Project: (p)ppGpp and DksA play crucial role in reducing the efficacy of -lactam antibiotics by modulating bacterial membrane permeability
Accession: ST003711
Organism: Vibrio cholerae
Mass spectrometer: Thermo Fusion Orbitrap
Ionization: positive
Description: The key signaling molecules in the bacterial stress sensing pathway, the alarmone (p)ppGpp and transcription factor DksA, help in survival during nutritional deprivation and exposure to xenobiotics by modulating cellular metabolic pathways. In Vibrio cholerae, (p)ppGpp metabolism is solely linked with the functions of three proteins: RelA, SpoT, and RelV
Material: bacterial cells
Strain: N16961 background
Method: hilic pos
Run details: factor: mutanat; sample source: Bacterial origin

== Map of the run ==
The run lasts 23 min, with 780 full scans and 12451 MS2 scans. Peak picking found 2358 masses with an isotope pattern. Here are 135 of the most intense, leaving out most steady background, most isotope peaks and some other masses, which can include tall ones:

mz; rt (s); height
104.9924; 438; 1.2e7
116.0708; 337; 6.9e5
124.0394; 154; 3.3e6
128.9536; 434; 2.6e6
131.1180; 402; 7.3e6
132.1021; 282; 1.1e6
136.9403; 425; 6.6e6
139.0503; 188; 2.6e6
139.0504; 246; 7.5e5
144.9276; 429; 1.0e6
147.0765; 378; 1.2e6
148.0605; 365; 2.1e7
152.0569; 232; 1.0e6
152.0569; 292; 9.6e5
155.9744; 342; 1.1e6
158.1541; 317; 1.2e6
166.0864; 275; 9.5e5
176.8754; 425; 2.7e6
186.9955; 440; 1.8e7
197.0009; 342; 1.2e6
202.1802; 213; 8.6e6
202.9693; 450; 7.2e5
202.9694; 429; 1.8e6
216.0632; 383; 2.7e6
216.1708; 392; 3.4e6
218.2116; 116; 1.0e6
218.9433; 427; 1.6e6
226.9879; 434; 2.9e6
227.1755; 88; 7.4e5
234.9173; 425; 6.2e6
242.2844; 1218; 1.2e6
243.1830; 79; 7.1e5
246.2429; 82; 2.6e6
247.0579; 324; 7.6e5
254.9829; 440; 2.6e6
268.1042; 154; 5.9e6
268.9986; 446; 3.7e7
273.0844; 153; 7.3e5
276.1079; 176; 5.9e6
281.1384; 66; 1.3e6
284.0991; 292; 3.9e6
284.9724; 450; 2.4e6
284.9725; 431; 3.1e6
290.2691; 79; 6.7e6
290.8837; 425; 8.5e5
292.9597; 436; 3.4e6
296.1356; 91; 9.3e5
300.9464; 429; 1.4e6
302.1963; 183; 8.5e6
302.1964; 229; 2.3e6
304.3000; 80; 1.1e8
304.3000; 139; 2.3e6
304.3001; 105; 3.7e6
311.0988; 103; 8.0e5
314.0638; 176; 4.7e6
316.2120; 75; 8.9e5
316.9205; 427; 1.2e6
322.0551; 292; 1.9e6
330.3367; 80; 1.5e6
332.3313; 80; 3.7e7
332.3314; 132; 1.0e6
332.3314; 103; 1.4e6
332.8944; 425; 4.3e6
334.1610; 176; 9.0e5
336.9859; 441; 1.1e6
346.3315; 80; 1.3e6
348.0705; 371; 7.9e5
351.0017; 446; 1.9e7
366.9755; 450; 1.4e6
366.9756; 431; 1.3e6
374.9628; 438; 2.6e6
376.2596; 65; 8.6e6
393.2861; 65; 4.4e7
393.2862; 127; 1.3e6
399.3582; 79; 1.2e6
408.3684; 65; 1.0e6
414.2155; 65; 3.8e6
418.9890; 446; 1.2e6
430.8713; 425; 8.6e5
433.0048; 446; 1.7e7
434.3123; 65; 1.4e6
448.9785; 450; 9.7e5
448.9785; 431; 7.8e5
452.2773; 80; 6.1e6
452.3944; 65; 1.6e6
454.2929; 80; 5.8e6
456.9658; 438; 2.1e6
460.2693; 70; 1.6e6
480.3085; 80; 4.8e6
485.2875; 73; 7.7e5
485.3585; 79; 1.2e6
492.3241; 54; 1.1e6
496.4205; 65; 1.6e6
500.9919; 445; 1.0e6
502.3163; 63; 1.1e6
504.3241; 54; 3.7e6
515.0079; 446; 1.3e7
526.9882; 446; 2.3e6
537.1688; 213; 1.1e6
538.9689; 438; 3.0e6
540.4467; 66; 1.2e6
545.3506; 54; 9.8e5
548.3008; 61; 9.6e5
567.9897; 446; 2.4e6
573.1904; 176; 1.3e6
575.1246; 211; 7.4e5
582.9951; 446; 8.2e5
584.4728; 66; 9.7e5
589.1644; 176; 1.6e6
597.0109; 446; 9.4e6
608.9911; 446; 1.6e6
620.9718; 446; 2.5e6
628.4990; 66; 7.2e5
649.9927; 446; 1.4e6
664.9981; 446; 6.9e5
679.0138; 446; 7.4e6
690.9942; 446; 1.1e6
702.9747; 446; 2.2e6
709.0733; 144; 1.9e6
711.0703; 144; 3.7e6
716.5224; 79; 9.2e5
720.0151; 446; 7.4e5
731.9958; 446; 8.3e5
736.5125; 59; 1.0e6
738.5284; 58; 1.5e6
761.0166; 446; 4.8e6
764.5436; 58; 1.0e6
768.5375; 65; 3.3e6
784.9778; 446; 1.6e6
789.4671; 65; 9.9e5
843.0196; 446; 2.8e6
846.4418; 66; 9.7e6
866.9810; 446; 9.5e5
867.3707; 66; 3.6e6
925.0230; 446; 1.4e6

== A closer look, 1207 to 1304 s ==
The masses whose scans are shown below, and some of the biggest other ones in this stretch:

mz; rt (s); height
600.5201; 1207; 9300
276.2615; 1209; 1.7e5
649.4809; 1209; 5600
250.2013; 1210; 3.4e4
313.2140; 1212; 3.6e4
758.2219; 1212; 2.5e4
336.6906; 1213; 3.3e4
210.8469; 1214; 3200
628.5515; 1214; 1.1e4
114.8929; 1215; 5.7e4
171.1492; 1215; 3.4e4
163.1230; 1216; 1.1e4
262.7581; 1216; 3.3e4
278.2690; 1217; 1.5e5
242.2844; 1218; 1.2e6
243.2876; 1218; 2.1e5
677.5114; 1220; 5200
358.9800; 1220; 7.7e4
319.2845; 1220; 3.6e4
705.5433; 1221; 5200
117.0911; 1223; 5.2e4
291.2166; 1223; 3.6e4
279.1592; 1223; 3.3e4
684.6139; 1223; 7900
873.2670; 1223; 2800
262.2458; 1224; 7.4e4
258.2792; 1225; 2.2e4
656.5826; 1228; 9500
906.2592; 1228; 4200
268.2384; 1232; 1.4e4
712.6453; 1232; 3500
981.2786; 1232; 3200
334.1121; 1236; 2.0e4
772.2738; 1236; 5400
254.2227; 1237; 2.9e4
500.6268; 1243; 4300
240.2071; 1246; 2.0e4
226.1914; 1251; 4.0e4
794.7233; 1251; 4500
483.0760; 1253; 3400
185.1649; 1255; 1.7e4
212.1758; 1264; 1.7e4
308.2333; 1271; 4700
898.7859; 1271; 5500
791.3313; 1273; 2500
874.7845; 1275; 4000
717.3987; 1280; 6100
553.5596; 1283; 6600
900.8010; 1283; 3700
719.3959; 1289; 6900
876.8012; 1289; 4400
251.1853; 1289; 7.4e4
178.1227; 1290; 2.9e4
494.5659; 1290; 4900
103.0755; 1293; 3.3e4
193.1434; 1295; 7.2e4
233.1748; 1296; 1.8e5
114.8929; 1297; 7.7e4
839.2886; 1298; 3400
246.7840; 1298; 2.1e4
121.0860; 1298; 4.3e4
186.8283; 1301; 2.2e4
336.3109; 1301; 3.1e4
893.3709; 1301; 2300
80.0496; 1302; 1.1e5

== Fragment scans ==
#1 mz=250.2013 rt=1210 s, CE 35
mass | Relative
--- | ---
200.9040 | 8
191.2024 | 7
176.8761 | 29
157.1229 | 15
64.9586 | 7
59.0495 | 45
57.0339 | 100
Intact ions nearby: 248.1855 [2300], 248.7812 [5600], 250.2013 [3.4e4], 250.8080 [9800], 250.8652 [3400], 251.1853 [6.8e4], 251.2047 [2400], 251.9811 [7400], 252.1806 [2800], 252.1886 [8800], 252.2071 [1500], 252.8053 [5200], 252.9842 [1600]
Tentative composition C12H28NO4+. (p = 0.67).
Chance of each structure for C12H24O4 [M+NH4]+:
C=CCOCC(C)OCC(C)OCC(C)O, p=0.31
2-[2-(2-prop-2-enoxypropoxy)propoxy]propan-1-ol, C=CCOC(C)COC(C)COC(C)CO, p=0.05
none of these, p=0.64
Peaks:
57.0339: C3H5O+
59.0495: C3H7O+
157.1229: C9H17O2+

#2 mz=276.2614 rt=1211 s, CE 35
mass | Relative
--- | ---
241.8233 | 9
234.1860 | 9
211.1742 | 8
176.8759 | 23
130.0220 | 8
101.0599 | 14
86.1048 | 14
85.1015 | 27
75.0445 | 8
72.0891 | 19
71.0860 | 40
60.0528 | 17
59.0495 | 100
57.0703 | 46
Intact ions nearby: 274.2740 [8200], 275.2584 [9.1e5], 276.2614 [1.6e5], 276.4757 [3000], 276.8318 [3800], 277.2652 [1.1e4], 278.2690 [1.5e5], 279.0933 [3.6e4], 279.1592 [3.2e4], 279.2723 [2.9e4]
Ion C16H35O3+, likely [M+H]+ of C16H34O3; structure open. The selected precursor is its M+1 isotope peak. (p = 0.91)

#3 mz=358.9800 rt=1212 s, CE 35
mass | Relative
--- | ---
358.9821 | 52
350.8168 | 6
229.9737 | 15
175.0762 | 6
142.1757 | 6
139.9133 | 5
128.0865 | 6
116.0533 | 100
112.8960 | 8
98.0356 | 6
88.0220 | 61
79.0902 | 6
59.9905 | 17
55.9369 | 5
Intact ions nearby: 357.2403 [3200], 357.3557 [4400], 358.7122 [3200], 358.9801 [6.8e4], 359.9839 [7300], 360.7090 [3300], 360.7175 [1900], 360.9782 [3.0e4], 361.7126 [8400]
Reads as aluminium adduct ion (AlC15H8O7S+). (p = 0.62)

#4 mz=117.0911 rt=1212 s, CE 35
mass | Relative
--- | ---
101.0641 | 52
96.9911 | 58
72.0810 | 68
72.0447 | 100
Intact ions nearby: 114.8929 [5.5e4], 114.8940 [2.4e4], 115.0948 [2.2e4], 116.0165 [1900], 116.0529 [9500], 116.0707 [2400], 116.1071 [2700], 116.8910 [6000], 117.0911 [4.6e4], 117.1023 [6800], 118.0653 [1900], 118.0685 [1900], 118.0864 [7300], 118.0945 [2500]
Ion C6H13O2+, likely [M+H]+ of C6H12O2; structure open. Much of the strong signal is not assigned to this ion.

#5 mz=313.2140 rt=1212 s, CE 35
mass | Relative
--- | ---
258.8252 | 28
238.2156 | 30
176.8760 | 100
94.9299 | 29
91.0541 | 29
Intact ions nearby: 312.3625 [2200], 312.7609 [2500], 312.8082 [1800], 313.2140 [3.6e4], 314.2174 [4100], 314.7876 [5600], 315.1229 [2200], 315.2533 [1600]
Ion formula C16H34KO3+; adduct and structure open. Another ion of the same compound would help confirm this. Much of the strong signal is not assigned to this ion.

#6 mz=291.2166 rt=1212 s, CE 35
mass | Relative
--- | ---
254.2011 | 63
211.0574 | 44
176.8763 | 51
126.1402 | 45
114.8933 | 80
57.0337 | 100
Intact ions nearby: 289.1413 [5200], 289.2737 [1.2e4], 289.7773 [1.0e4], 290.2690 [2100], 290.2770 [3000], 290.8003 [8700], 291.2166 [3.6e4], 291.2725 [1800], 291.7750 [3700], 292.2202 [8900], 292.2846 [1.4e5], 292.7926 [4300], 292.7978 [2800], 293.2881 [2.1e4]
Tentative composition C15H31O5+. Much of the strong signal is not assigned to this ion.

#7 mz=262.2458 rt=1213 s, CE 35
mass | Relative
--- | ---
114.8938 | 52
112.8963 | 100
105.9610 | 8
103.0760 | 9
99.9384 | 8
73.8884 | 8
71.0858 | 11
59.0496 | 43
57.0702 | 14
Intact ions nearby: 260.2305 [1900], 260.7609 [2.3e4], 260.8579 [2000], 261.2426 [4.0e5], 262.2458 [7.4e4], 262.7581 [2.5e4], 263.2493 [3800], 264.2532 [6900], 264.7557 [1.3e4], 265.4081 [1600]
Ion formula C15H33O3+; adduct and structure open. The selected precursor is its M+1 isotope peak.

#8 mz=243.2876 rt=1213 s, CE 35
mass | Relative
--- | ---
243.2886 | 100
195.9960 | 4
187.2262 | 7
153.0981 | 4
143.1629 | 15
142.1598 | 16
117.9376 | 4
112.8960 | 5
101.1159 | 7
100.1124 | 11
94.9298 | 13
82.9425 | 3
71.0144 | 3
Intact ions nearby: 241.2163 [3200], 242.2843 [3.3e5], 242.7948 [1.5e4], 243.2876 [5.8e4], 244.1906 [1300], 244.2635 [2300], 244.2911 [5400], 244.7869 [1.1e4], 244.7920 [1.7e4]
Tentative composition C16H36N+. The selected precursor is its M+1 isotope peak.

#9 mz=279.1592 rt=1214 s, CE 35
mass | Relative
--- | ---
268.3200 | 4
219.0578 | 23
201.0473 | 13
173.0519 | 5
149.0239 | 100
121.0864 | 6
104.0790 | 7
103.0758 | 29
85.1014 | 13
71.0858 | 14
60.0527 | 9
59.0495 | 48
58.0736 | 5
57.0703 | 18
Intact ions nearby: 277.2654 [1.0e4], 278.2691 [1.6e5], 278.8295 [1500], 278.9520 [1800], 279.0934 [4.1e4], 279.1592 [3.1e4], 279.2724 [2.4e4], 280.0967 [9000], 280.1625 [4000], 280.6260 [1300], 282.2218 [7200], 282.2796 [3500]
Ion C16H23O4+, likely [M+H]+ of C16H22O4; structure open. (p = 0.79) The spectrum may be mixed.
Chance of each structure for C16H22O4 [M+H]+:
Dibutyl phthalate, CCCCOC(=O)c1ccccc1C(=O)OCCCC, p=0.16
Octyl hydrogen phthalate, CCCCCCCCOC(=O)c1ccccc1C(=O)O, p=0.07
Diisobutyl phthalate, CC(C)COC(=O)c1ccccc1C(=O)OCC(C)C, p=0.06
none of these, p=0.71
Peaks:
57.0703: C4H9+
59.0495: C3H7O+
71.0858: C5H11+
85.1014: C6H13+
103.0758: C5H11O2+
121.0864: C5H13O3+
149.0239: C8H5O3+

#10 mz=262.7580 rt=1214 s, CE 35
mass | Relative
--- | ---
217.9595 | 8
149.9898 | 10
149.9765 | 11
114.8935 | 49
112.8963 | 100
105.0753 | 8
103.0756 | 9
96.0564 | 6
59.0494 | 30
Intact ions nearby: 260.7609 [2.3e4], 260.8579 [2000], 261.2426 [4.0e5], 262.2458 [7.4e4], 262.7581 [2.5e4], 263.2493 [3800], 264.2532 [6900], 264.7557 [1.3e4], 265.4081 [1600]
Likely inorganic or metal-containing ion. A better scan would help confirm this. (p = 0.78) The spectrum may be mixed.

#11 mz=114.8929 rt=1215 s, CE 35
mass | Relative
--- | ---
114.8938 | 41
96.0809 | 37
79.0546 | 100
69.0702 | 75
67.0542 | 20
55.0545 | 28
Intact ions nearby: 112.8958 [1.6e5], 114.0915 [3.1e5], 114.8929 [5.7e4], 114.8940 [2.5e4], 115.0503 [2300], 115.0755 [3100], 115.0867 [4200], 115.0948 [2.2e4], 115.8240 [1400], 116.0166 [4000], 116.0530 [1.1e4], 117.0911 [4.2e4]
No confident match or formula. The spectrum may be mixed.

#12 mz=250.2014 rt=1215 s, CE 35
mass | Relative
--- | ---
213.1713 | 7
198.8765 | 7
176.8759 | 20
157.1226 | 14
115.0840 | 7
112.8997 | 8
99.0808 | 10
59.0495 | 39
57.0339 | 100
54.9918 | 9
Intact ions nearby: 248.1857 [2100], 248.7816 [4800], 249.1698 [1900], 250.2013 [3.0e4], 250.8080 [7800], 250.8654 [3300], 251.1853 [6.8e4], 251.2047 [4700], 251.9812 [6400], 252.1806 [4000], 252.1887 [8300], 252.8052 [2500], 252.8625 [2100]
Tentative composition C12H28NO4+. (p = 0.67).
Chance of each structure for C12H24O4 [M+NH4]+:
C=CCOCC(C)OCC(C)OCC(C)O, p=0.31
2-[2-(2-prop-2-enoxypropoxy)propoxy]propan-1-ol, C=CCOC(C)COC(C)COC(C)CO, p=0.05
none of these, p=0.64
Peaks:
57.0339: C3H5O+
59.0495: C3H7O+
99.0808: C6H11O+
157.1226: C9H17O2+

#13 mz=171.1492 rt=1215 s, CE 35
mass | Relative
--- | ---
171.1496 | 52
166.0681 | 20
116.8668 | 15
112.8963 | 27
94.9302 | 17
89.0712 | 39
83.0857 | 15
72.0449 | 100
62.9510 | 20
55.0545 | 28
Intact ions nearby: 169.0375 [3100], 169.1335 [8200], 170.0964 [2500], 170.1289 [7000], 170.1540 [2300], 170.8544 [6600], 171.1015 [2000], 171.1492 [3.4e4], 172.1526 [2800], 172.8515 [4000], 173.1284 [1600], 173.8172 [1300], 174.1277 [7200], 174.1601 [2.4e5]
Tentatively 3-Cyclohexyl-1,1-dimethylurea, CN(C)C(=O)NC1CCCCC1 (C9H18N2O, [M+H]+). (p = 0.59).
Chance of each structure for C9H18N2O [M+H]+:
3-Cyclohexyl-1,1-dimethylurea, CN(C)C(=O)NC1CCCCC1, p=0.59
N,N,4,4,6-pentamethyl-5,6-dihydro-1,3-oxazin-2-amine, CC1CC(C)(C)N=C(N(C)C)O1, p=0.05
none of these, p=0.36
Peaks:
55.0545: C4H7+
72.0449: C3H6NO+ (C6H13N lost)
83.0857: C6H11+ (C3H8N2O lost)
89.0712: C3H9N2O+ (C6H10 lost)
171.1496: C9H19N2O+ (precursor)

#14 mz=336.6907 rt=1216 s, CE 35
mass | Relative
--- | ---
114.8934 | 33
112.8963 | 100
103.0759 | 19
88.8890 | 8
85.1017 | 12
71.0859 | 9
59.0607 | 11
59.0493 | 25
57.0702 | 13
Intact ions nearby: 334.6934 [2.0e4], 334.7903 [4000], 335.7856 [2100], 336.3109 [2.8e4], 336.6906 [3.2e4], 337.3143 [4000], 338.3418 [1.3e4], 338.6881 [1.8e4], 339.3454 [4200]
Likely inorganic or metal-containing ion. (p = 0.80)

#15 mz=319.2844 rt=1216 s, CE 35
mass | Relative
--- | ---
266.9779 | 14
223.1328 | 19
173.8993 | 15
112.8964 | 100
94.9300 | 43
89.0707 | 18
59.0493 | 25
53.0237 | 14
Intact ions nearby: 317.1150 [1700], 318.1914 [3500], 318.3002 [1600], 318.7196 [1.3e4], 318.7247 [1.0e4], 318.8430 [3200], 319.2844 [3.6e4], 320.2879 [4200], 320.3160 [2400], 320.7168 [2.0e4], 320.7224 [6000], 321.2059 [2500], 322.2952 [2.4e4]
Tentative composition C18H39O4+. Another ion of the same compound would help confirm this. Much of the strong signal is not assigned to this ion.

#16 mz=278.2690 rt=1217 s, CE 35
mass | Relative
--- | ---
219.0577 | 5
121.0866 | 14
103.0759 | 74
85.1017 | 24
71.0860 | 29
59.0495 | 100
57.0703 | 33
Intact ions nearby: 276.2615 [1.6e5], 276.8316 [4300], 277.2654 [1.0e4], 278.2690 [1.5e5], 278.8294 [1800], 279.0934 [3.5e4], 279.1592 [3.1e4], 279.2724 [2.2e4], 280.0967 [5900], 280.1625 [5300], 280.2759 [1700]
Tentatively 1-[2-(2-methoxyethoxy)ethoxy]decane, CCCCCCCCCCOCCOCCOC or a related isomer (C15H32O3, [M+NH4]+). (p = 0.52).
Peaks:
57.0703: C4H9+
59.0495: C3H7O+
71.0860: C5H11+
85.1017: C6H13+
103.0759: C5H11O2+
121.0866: C5H13O3+

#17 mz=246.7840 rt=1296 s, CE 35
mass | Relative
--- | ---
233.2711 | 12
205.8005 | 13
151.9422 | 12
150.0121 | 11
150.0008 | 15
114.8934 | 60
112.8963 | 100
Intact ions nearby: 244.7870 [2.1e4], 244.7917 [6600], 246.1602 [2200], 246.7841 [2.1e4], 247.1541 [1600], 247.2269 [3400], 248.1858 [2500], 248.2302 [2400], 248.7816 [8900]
Likely inorganic or metal-containing ion. (p = 0.80)

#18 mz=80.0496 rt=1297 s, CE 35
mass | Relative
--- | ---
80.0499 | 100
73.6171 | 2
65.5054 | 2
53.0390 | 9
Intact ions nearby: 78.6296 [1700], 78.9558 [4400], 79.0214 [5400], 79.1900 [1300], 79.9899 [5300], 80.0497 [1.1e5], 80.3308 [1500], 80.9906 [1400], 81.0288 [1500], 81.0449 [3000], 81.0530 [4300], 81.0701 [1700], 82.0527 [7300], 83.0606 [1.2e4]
Ion formula C5H6N+; adduct and structure open. A better scan would help confirm this. (p = 0.97).
Peaks:
53.0390: C4H5+ (HCN lost)
80.0499: C5H6N+ (precursor)

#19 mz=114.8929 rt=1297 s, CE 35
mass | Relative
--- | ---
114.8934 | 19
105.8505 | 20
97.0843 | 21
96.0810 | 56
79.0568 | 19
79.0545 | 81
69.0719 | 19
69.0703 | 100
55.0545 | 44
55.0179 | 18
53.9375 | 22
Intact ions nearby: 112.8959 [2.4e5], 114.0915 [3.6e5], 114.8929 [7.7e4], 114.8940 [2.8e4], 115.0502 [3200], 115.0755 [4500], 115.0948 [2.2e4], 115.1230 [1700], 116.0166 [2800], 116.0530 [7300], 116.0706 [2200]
Unassigned.

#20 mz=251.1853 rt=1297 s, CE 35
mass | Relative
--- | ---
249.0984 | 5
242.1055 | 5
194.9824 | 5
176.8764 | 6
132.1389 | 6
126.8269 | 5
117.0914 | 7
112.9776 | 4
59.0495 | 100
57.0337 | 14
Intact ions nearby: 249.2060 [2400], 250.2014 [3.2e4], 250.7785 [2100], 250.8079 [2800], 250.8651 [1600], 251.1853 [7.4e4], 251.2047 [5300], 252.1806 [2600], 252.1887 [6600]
Tentatively Tetrapropylene glycol, CC(O)COC(C)COC(C)COC(C)CO (C12H26O5, [M+H]+). (p = 0.52).
Chance of each structure for C12H26O5 [M+H]+:
Tetrapropylene glycol, CC(O)COC(C)COC(C)COC(C)CO, p=0.52
CC(O)COC(C)COCC(C)OCC(C)O, p=0.06
1-[2-[2-(2-hydroxypropoxy)propoxy]propoxy]propan-2-ol, CC(O)COCC(C)OCC(C)OCC(C)O, p=0.05
CC(O)COCC(C)OC(C)COCC(C)O, p=0.05
3-[3-[3-(3-hydroxypropoxy)propoxy]propoxy]propan-1-ol, OCCCOCCCOCCCOCCCO, p=0.05
none of these, p=0.27
Peaks:
57.0337: C3H5O+
59.0495: C3H7O+
117.0914: C6H13O2+

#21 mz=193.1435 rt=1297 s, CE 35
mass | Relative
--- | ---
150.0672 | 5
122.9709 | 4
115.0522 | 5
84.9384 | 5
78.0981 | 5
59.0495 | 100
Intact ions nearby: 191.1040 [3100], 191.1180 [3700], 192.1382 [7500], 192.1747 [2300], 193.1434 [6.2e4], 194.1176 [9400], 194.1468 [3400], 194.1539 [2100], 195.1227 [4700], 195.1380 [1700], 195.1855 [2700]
Tentative composition C9H21O4+. (p = 0.88).
Peaks:
59.0495: C3H7O+

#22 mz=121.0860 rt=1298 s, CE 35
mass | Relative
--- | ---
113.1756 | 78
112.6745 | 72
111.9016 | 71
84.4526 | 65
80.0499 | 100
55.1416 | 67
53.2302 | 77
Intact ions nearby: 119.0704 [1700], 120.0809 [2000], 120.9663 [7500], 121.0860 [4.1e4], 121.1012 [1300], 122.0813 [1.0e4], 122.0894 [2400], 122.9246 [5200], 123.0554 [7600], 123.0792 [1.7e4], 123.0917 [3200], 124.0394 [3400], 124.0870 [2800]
Ion formula C5H13O3+; adduct and structure open. A better scan would help confirm this. Much of the strong signal is not assigned to this ion.

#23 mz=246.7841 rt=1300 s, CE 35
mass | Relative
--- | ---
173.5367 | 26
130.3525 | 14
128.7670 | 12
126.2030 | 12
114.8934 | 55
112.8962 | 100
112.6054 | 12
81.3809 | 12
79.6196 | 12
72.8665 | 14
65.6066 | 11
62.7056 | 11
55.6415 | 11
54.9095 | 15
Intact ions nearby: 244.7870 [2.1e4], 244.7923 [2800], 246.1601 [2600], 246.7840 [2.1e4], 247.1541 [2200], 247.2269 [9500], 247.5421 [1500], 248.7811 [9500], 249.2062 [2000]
Likely inorganic or metal-containing ion. A better scan would help confirm this. (p = 0.78)

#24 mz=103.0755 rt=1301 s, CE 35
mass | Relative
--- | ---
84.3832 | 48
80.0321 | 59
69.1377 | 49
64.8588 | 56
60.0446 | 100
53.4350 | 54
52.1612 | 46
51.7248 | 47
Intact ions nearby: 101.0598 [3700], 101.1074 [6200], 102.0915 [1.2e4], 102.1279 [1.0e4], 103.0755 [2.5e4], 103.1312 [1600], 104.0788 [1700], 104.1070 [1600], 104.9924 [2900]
Ion formula C5H11O2+; adduct and structure open. A better scan would help confirm this. Much of the strong signal is not assigned to this ion.

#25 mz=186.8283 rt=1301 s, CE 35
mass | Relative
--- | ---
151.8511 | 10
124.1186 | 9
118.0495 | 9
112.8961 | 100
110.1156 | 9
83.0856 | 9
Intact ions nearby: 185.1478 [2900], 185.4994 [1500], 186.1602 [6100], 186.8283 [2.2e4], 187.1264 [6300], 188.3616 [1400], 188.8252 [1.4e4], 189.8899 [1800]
Likely inorganic or metal-containing ion. A better scan would help confirm this. (p = 0.78)

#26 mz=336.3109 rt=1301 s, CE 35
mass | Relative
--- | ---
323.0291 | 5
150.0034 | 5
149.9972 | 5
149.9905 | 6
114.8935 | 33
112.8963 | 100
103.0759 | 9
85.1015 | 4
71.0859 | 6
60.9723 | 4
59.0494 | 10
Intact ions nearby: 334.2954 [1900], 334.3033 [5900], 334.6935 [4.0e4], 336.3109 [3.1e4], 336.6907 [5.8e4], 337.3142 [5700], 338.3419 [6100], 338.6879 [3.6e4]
Unknown. The spectrum may be mixed.

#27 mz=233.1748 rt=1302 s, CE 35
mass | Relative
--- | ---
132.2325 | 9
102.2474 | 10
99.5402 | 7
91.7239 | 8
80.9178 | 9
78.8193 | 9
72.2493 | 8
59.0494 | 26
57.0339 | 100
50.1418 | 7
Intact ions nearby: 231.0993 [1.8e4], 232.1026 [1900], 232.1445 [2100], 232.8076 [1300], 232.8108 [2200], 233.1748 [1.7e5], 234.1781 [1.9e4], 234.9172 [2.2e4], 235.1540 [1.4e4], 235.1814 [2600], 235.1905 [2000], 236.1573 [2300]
Ion formula C12H25O4+; adduct and structure open. (p = 0.97).
Chance of each structure for C12H26O5 [M+H-H2O]+:
Tetrapropylene glycol, CC(O)COC(C)COC(C)COC(C)CO, p=0.10
none of these, p=0.90
Peaks:
57.0339: C3H5O+
59.0494: C3H7O+

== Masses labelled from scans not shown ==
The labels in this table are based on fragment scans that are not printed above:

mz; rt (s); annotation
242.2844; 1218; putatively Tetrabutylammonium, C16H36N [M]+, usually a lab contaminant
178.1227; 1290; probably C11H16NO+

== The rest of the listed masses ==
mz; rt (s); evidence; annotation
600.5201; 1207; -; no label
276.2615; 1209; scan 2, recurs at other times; perhaps an isotope peak of C16H35O3+ (perhaps background, or a peak's tail)
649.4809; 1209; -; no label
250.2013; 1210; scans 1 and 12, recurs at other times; tentatively C12H28NO4+ (perhaps background, or a peak's tail)
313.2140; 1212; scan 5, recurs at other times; probably C16H34KO3+ (the spectrum may be mixed) (perhaps background, or a peak's tail)
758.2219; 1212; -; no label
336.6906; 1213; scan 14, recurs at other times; probably an inorganic or metal-containing ion (perhaps background, or a peak's tail)
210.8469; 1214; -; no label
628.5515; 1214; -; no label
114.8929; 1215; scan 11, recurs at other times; no label (perhaps background, or a peak's tail)
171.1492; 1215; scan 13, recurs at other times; tentatively 3-Cyclohexyl-1,1-dimethylurea, C9H18N2O [M+H]+ (perhaps background, or a peak's tail)
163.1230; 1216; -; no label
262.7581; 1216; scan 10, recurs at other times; probably an inorganic or metal-containing ion (perhaps background, or a peak's tail)
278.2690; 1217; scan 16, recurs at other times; tentatively 1-[2-(2-methoxyethoxy)ethoxy]decane or an isomer, C15H32O3 [M+NH4]+, usually a lab contaminant (perhaps background, or a peak's tail)
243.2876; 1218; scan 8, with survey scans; probably an isotope peak of 242.2844
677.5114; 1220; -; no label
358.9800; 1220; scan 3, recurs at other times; probably an aluminium adduct ion (perhaps background, or a peak's tail)
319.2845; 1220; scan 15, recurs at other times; tentatively C18H39O4+ (the spectrum may be mixed) (perhaps background, or a peak's tail)
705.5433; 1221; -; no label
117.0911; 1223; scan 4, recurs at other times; probably C6H12O2 [M+H]+ (the spectrum may be mixed) (perhaps background, or a peak's tail)
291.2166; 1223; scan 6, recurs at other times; tentatively C15H31O5+ (the spectrum may be mixed) (perhaps background, or a peak's tail)
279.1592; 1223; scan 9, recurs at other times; probably C16H22O4 [M+H]+ (the spectrum may be mixed) (perhaps background, or a peak's tail)
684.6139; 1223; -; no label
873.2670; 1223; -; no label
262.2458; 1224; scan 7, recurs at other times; perhaps an isotope peak of C15H33O3+ (perhaps background, or a peak's tail)
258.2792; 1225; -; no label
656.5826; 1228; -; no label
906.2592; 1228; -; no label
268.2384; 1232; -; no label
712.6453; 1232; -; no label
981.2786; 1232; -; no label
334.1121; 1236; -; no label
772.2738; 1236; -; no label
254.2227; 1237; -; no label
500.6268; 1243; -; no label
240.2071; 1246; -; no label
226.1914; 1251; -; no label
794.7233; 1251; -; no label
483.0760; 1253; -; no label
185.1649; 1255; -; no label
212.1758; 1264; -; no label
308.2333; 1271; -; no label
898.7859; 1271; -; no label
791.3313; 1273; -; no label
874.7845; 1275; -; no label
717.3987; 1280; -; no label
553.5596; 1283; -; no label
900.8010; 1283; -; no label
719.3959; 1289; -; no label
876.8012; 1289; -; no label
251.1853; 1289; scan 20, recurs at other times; tentatively Tetrapropylene glycol, C12H26O5 [M+H]+, usually a lab contaminant (perhaps background, or a peak's tail)
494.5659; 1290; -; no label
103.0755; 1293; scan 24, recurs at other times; probably C5H11O2+ (the spectrum may be mixed) (perhaps background, or a peak's tail)
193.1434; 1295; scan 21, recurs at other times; tentatively C9H21O4+ (perhaps background, or a peak's tail)
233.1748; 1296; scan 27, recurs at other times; C12H25O4+ (perhaps background, or a peak's tail)
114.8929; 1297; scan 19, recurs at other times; no label (perhaps background, or a peak's tail)
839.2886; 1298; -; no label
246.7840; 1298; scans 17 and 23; probably an inorganic or metal-containing ion
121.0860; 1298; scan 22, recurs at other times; probably C5H13O3+ (the spectrum may be mixed) (perhaps background, or a peak's tail)
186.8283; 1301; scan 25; probably an inorganic or metal-containing ion
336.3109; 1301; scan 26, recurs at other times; no label (perhaps background, or a peak's tail)
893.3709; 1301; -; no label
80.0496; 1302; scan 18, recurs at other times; probably C5H6N+ (perhaps background, or a peak's tail)